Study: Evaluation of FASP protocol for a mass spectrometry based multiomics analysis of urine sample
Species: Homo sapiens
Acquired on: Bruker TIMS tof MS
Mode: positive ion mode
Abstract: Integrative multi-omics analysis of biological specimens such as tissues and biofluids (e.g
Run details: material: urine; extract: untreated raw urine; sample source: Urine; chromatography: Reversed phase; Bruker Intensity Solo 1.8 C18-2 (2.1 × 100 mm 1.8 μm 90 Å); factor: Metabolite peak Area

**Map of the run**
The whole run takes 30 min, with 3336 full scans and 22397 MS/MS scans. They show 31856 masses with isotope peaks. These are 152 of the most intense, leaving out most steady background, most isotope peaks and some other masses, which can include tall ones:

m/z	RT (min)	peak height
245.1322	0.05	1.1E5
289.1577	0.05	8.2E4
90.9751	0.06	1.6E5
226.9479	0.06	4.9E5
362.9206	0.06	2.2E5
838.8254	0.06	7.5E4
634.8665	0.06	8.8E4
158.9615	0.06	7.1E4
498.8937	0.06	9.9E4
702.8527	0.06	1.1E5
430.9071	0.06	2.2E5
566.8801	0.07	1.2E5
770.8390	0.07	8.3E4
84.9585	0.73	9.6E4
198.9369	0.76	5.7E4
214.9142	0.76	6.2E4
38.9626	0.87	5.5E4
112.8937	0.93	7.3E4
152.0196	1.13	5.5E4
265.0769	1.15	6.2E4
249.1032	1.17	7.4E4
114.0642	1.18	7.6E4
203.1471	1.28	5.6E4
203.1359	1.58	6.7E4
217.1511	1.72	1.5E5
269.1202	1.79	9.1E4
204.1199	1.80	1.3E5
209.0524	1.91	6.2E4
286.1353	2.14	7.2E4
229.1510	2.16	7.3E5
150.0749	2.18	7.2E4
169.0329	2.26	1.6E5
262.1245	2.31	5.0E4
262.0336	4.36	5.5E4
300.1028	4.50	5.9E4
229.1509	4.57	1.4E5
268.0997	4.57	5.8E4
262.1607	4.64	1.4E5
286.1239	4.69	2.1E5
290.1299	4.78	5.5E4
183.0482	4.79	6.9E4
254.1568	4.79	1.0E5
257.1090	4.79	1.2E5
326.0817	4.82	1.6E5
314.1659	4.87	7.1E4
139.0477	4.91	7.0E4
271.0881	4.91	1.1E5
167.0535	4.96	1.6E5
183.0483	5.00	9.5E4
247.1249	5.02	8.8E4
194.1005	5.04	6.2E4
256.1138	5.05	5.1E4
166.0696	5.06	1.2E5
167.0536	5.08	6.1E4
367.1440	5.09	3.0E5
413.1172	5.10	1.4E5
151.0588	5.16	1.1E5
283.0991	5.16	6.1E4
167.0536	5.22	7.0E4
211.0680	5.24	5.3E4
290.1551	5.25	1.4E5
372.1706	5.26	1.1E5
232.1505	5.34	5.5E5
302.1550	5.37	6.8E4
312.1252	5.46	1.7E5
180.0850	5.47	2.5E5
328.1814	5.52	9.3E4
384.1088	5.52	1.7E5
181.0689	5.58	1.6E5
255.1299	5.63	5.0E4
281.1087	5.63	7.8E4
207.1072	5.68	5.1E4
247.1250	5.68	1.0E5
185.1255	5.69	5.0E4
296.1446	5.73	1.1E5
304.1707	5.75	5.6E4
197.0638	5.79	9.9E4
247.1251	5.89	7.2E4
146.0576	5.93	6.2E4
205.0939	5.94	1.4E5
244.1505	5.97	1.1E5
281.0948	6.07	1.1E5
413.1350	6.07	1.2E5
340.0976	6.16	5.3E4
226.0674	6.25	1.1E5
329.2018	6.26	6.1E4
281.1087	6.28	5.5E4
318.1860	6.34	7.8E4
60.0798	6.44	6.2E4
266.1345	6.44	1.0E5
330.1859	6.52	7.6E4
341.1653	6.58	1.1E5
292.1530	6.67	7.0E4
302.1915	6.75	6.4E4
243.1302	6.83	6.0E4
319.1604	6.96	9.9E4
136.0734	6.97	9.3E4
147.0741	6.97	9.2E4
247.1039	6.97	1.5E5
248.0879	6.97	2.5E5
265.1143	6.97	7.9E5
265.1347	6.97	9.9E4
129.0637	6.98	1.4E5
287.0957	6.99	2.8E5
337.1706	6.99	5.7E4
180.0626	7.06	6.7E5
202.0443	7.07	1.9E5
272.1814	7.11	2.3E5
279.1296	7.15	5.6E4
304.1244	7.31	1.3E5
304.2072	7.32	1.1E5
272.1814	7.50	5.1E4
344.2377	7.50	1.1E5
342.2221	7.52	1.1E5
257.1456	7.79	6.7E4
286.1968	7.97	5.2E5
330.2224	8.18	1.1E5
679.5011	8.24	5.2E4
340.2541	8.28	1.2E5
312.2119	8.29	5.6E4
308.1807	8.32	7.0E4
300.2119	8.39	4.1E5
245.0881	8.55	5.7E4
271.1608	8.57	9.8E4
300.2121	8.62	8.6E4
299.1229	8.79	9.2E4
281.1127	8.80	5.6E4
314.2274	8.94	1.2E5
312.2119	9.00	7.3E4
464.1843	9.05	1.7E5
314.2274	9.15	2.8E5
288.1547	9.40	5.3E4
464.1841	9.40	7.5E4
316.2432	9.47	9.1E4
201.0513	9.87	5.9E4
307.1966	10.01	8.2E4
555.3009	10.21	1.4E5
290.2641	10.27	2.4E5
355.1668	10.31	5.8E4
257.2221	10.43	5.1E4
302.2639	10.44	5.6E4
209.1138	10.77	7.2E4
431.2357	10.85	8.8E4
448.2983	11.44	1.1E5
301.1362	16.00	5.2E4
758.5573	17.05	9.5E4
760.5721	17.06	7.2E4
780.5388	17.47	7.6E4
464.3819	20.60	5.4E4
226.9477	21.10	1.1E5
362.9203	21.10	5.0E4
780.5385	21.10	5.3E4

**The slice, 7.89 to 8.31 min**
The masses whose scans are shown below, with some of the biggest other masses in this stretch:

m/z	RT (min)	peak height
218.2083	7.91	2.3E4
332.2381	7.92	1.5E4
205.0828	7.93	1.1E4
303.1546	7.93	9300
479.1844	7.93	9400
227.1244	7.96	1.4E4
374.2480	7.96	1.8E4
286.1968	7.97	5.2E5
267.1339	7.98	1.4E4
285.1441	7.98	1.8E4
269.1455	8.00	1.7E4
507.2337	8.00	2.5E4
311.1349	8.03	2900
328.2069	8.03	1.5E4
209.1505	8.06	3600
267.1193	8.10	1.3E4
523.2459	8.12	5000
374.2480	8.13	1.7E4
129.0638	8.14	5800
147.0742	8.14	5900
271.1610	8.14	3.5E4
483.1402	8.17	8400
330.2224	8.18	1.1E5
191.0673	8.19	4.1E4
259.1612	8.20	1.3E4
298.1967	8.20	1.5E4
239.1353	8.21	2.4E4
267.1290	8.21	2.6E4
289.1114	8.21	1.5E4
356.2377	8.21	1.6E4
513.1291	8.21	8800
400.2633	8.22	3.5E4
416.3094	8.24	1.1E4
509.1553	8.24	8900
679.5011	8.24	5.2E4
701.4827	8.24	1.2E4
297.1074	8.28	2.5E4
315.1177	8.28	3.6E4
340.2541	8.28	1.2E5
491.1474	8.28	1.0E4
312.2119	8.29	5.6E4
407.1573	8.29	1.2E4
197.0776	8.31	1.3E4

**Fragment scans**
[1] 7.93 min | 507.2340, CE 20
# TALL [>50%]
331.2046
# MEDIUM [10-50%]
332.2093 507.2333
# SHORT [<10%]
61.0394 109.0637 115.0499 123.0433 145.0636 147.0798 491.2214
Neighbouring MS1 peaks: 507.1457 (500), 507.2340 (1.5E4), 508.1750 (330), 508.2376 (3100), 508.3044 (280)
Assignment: Candidate ion formulas, none certain: C26H36KN4O4+, score 0.65. If right, neutral C26H36N4O4, [M+K]+. If C26H36KN4O4+: assigned product ions: 147.0798 C10H11O+, 145.0636 C10H9O+, 109.0637 C7H9O+.

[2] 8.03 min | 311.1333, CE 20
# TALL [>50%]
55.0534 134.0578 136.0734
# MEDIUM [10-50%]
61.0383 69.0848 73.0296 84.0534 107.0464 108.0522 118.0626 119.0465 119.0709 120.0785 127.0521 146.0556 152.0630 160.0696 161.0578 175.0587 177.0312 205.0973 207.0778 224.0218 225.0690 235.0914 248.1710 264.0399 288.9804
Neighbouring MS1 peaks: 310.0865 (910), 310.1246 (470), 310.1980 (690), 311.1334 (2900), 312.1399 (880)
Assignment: Small ions: 84.0534 C3H6N3+, 73.0296 C3H5O2+, 55.0534 C4H7+.

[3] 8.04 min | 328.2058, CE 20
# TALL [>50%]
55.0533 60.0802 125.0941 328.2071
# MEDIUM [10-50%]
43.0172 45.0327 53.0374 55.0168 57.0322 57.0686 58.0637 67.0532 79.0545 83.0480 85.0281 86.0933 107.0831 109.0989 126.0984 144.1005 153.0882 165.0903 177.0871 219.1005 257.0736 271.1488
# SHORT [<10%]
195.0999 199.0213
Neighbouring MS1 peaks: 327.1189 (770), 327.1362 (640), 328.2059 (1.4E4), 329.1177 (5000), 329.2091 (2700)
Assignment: The ion is C17H30NO5+. A better scan would help confirm this. Estimated probability 0.97.
Fragment ions:
- 43.0172 = C2H3O+
- 45.0327 = C2H5O+
- 53.0374 = C4H5+
- 55.0168 = C3H3O+
- 55.0533 = C4H7+
- 57.0322 = C3H5O+
- 57.0686 = C4H9+
- 58.0637 = C3H8N+
- 60.0802 = C3H10N+
- 67.0532 = C5H7+
- 79.0545 = C6H7+
- 83.0480 = C5H7O+
- 85.0281 = C4H5O2+
- 107.0831 = C8H11+
- 109.0989 = C8H13+
- 125.0941 = C8H13O+
- 144.1005 = C7H14NO2+
- 165.0903 = C10H13O2+
- 195.0999 = C11H15O3+
- 328.2071 = C17H30NO5+ precursor

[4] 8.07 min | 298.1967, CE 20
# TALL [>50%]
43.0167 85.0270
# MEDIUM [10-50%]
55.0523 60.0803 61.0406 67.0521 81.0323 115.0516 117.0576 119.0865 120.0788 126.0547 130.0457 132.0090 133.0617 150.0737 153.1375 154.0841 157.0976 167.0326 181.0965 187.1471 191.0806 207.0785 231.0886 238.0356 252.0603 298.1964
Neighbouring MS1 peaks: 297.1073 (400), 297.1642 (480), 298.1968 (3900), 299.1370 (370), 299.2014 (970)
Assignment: Best ion formula, uncertain: C16H28NO4+. A better scan would help confirm this. Estimated probability 0.87.
Fragment ions:
- 43.0167 = C2H3O+
- 55.0523 = C4H7+
- 60.0803 = C3H10N+
- 67.0521 = C5H7+
- 81.0323 = C5H5O+
- 85.0270 = C4H5O2+
- 119.0865 = C9H11+
- 120.0788 = C8H10N+
- 126.0547 = C6H8NO2+
- 150.0737 = C5H12NO4+
- 154.0841 = C8H12NO2+
- 187.1471 = C14H19+
- 298.1964 = C16H28NO4+ precursor

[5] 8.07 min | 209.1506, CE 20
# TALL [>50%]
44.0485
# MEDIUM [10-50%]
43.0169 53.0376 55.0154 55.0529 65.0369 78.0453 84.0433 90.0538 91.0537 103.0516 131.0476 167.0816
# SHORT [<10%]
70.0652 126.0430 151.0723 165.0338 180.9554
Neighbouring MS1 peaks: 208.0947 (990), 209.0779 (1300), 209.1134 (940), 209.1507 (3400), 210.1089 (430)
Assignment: Best ion formula, uncertain: C13H21O2+. Possibly formed in the source. Some main peaks are unassigned, so the spectrum may be mixed.

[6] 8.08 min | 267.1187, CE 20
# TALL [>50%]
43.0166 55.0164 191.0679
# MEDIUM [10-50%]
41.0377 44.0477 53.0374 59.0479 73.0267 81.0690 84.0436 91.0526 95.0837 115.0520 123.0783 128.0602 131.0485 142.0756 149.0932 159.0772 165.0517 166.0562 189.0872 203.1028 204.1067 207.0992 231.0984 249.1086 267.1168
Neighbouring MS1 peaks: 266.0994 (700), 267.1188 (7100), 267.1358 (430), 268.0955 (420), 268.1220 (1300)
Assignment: Precursor loses H2O to 249.1086, 2 H2O to 231.0984, C2H4O2 to 207.0992, CH2O2 + H2O to 203.1028. Small ions: 73.0267 C3H5O2+, 59.0479 C3H7O+, 55.0164 C3H3O+, 44.0477 C2H6N+, 43.0166 C2H3O+, 41.0377 C3H5+.

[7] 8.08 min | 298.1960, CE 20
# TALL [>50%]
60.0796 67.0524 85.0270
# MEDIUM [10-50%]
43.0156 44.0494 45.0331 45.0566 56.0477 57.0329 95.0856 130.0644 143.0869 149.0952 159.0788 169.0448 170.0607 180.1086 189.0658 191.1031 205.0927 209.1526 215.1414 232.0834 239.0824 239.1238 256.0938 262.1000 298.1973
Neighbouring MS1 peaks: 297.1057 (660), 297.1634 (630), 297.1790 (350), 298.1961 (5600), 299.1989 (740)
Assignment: Probably CAR 9:2, C16H27NO4, as [M+H]+. A better scan would help confirm this. Estimated probability 0.71.
Fragment ions:
- 44.0494 = C2H6N+
- 45.0331 = C2H5O+
- 56.0477 = C3H6N+
- 57.0329 = C3H5O+
- 60.0796 = C3H10N+
- 67.0524 = C5H7+
- 85.0270 = C4H5O2+
- 95.0856 = C7H11+
- 130.0644 = C9H8N+
- 149.0952 = C10H13O+
- 159.0788 = C11H11O+
- 209.1526 = C13H21O2+
- 215.1414 = C15H19O+
- 239.1238 = C13H19O4+
- 298.1973 = C16H28NO4+ precursor

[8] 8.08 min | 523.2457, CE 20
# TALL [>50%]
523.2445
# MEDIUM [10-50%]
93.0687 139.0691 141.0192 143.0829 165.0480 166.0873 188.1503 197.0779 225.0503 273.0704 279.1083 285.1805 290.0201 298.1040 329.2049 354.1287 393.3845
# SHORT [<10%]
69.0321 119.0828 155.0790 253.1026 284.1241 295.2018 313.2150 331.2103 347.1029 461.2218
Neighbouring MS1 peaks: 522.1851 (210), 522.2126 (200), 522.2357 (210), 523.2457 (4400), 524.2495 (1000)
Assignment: Candidate ion formulas, none certain: C22H39N2O12+, score 0.14.

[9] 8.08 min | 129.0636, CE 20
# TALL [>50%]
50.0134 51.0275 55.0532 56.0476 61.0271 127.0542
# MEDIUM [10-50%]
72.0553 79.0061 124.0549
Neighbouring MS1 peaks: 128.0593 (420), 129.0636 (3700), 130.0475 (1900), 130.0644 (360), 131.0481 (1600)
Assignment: Best ion formula, uncertain: C5H9N2O2+. A better scan would help confirm this. Estimated probability 0.89.
Fragment ions:
- 55.0532 = C4H7+
- 56.0476 = C3H6N+
- 61.0271 = C2H5O2+
Structure candidates for C5H8N2O2 [M+H]+, most likely first:
- 6% 2-hydroxy-5-methyl-2,3-dihydro-1H-pyrimidin-4-one, CC1=CNC(O)NC1=O
- 5% ON=CCC1CC=NO1
- 3% 2-(prop-2-ynoxyamino)acetamide, C#CCONCC(N)=O
- 86% something else

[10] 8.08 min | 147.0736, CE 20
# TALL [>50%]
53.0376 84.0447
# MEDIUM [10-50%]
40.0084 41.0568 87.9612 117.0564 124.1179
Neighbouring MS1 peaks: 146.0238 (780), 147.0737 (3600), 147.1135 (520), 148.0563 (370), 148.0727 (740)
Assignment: [M+H]+ of C5H10N2O3, probably Glutamine, NC(=O)CCC(N)C(=O)O. A better scan would help confirm this. Estimated probability 0.84.
Fragment ions:
- 53.0376 = C4H5+
- 84.0447 = C4H6NO+
Structure candidates for C5H10N2O3 [M+H]+, most likely first:
- 84% Glutamine, NC(=O)CCC(N)C(=O)O
- 16% something else

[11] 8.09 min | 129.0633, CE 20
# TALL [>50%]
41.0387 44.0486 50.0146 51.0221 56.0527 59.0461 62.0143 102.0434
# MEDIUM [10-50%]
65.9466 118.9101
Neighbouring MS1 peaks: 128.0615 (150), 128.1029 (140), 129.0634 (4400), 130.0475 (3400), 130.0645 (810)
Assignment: Small ions: 44.0486 C2H6N+.

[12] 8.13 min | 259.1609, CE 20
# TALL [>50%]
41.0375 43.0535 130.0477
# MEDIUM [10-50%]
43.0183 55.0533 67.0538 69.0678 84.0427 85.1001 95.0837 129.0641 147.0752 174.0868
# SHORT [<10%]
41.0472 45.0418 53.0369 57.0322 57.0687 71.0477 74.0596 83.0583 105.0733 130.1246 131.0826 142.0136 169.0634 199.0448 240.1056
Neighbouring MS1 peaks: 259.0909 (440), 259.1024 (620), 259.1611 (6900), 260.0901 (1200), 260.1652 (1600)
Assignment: Likely formula C12H22N2O4 ([M+H]+, ion C12H23N2O4+). Estimated probability 0.94.
Fragment ions:
- 41.0375 = C3H5+
- 43.0183 = C2H3O+
- 43.0535 = C3H7+
- 53.0369 = C4H5+
- 55.0533 = C4H7+
- 57.0322 = C3H5O+
- 57.0687 = C4H9+
- 67.0538 = C5H7+
- 69.0678 = C5H9+
- 71.0477 = C4H7O+
- 74.0596 = C3H8NO+
- 83.0583 = C4H7N2+
- 84.0427 = C4H6NO+
- 85.1001 = C6H13+
- 95.0837 = C7H11+
- 129.0641 = C5H9N2O2+
- 130.0477 = C5H8NO3+
- 131.0826 = C5H11N2O2+
- 142.0136 = C5H4NO4+
- 147.0752 = C5H11N2O3+
Structure candidates for C12H22N2O4 [M+H]+, most likely first:
- 7% Gln-C7:0, CCCCCCC(=O)NC(CCC(N)=O)C(=O)O
- 3% 4-methylhexanoylglutamine, CCC(C)CCC(=O)NC(CCC(N)=O)C(=O)O
- 90% something else

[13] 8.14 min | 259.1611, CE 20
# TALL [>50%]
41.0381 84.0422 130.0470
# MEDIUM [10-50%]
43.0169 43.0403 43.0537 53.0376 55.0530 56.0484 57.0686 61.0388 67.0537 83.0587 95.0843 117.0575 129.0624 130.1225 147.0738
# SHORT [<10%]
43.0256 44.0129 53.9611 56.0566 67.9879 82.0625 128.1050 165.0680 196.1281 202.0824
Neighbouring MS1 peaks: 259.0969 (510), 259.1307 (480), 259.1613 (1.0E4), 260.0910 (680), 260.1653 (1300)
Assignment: Likely formula C12H22N2O4 ([M+H]+, ion C12H23N2O4+). Estimated probability 0.95. Class: Carboxylic acids and derivatives.
Fragment ions:
- 41.0381 = C3H5+
- 43.0169 = C2H3O+
- 43.0537 = C3H7+
- 44.0129 = CH2NO+
- 53.0376 = C4H5+
- 55.0530 = C4H7+
- 56.0484 = C3H6N+
- 57.0686 = C4H9+
- 67.0537 = C5H7+
- 83.0587 = C4H7N2+
- 84.0422 = C4H6NO+
- 95.0843 = C7H11+
- 128.1050 = C7H14NO+
- 130.1225 = C7H16NO+
- 147.0738 = C5H11N2O3+
Structure candidates for C12H22N2O4 [M+H]+, most likely first:
- 7% Gln-C7:0, CCCCCCC(=O)NC(CCC(N)=O)C(=O)O
- 3% 4-methylhexanoylglutamine, CCC(C)CCC(=O)NC(CCC(N)=O)C(=O)O
- 90% something else

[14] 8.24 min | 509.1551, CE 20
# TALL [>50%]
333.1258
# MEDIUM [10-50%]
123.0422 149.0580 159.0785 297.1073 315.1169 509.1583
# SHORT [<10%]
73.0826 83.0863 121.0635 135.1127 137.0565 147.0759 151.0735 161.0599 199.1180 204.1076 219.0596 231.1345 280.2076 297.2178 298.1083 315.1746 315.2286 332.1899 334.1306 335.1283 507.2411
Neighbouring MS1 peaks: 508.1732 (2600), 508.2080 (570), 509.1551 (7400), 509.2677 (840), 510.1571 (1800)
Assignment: Best ion formula, uncertain: C22H30NaO12+. A better scan would help confirm this. Estimated probability 0.69.
Fragment ions:
- 83.0863 = C6H11+
- 137.0565 = C6H10NaO2+
- 147.0759 = C8H12NaO+
- 161.0599 = C10H9O2+
- 219.0596 = C10H12NaO4+
- 297.1073 = C16H18NaO4+
- 315.1169 = C16H20NaO5+
- 333.1258 = C16H22NaO6+
- 509.1583 = C22H30NaO12+ precursor

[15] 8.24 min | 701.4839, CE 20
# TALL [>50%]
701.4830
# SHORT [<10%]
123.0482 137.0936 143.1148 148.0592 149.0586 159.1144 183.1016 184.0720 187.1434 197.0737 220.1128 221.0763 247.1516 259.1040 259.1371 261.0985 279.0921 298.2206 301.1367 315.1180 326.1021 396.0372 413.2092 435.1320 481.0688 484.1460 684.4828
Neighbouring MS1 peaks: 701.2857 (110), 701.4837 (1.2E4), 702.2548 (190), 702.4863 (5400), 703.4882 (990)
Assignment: Likely formula C36H66N6O6 ([M+Na]+, ion C36H66N6NaO6+). This ion alone may not settle the call. Estimated probability 0.73.
Fragment ions:
- 149.0586 = C9H9O2+
- 183.1016 = C10H15O3+
- 220.1128 = C16H14N+
- 701.4830 = C36H66N6NaO6+ precursor

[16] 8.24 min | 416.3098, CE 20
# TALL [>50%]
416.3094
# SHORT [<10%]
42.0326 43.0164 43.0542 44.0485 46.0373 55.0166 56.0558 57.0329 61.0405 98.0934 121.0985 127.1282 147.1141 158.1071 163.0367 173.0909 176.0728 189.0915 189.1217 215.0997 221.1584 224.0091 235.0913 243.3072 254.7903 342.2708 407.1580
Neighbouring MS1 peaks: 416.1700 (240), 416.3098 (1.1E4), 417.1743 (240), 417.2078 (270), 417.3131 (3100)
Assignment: Best ion formula, uncertain: C26H42NO3+. A better scan would help confirm this.

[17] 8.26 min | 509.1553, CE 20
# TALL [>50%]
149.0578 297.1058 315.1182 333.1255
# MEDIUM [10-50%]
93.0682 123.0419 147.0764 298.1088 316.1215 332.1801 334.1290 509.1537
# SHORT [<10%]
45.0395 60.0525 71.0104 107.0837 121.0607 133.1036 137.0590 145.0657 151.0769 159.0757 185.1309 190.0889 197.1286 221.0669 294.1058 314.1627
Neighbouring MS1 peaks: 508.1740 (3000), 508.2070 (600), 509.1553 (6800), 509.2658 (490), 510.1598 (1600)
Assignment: Best ion formula, uncertain: C22H30NaO12+. A better scan would help confirm this. Estimated probability 0.69.
Fragment ions:
- 71.0104 = CH4NaO2+
- 121.0607 = C6H10NaO+
- 137.0590 = C8H9O2+
- 145.0657 = C10H9O+
- 147.0764 = C8H12NaO+
- 159.0757 = C9H12NaO+
- 221.0669 = C8H13O7+
- 297.1058 = C16H18NaO4+
- 333.1255 = C16H22NaO6+

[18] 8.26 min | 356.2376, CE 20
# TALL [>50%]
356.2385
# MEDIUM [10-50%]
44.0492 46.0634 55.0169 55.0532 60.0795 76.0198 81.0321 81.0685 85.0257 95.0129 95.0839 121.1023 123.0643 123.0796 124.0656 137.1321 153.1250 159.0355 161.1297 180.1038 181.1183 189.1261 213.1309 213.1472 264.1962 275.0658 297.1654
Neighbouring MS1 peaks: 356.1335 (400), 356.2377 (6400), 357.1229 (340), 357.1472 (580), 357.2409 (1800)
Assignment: Best ion formula, uncertain: C19H34NO5+. A better scan would help confirm this. Estimated probability 0.90.
Fragment ions:
- 44.0492 = C2H6N+
- 46.0634 = C2H8N+
- 55.0169 = C3H3O+
- 55.0532 = C4H7+
- 60.0795 = C3H10N+
- 81.0321 = C5H5O+
- 81.0685 = C6H9+
- 95.0129 = C5H3O2+
- 95.0839 = C7H11+
- 121.1023 = C9H13+
- 123.0643 = C4H11O4+
- 123.0796 = C8H11O+
- 137.1321 = C10H17+
- 153.1250 = C10H17O+
- 161.1297 = C12H17+
- 189.1261 = C13H17O+
- 213.1472 = C12H21O3+
- 264.1962 = C16H26NO2+
- 297.1654 = C16H25O5+
- 356.2385 = C19H34NO5+ precursor

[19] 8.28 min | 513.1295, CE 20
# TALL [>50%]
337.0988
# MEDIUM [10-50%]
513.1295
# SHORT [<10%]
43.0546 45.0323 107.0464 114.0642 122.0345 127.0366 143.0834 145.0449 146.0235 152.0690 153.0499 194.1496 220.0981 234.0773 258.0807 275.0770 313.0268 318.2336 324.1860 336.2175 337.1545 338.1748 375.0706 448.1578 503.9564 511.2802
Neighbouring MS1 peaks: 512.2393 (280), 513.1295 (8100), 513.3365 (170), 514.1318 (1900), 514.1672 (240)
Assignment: Best ion formula, uncertain: C24H26NaO11+. This ion alone may not settle the call. Some main peaks are unassigned, so the spectrum may be mixed.

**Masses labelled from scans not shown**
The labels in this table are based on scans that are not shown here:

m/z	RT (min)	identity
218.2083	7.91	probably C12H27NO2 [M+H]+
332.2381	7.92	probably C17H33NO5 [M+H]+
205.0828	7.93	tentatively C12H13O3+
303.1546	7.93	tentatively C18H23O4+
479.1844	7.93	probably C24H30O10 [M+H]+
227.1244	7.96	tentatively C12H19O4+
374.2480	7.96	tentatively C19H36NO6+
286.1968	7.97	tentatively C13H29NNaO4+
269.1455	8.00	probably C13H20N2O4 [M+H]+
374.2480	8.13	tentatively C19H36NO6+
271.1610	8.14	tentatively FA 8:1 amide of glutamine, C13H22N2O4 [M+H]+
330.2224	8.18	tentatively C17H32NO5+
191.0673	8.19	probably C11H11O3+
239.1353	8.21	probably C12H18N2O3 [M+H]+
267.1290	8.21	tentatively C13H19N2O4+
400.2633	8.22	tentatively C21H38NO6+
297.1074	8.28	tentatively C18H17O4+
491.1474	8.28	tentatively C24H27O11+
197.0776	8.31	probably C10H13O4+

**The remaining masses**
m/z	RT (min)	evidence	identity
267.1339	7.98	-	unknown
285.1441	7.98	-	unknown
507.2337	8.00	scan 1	unknown
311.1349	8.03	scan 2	unknown
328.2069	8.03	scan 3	probably C17H30NO5+
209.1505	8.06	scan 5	tentatively C13H21O2+ (the spectrum may be mixed)
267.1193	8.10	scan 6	unknown
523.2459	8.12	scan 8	unknown
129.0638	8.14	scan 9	tentatively C5H9N2O2+
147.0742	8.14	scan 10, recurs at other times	likely Glutamine, C5H10N2O3 [M+H]+ (perhaps background, or a peak's tail)
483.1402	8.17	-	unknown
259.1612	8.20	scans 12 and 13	probably C12H22N2O4 [M+H]+
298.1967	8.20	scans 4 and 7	likely CAR 9:2, C16H27NO4 [M+H]+
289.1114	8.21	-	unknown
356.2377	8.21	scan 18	tentatively C19H34NO5+
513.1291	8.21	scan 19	tentatively C24H26NaO11+ (the spectrum may be mixed)
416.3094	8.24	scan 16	tentatively C26H42NO3+
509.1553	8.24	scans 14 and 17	tentatively C22H30NaO12+
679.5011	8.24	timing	probably [M+H]+ of the molecule that gives 701.4827 (C36H66N6O6)
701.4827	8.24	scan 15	probably C36H66N6O6 [M+Na]+
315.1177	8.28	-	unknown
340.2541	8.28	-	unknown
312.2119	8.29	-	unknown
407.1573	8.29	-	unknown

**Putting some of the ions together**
- At 8.24 min, 2 masses probably come from one molecule, C36H66N6O6: 701.4827 [M+Na]+ and 679.5011 [M+H]+.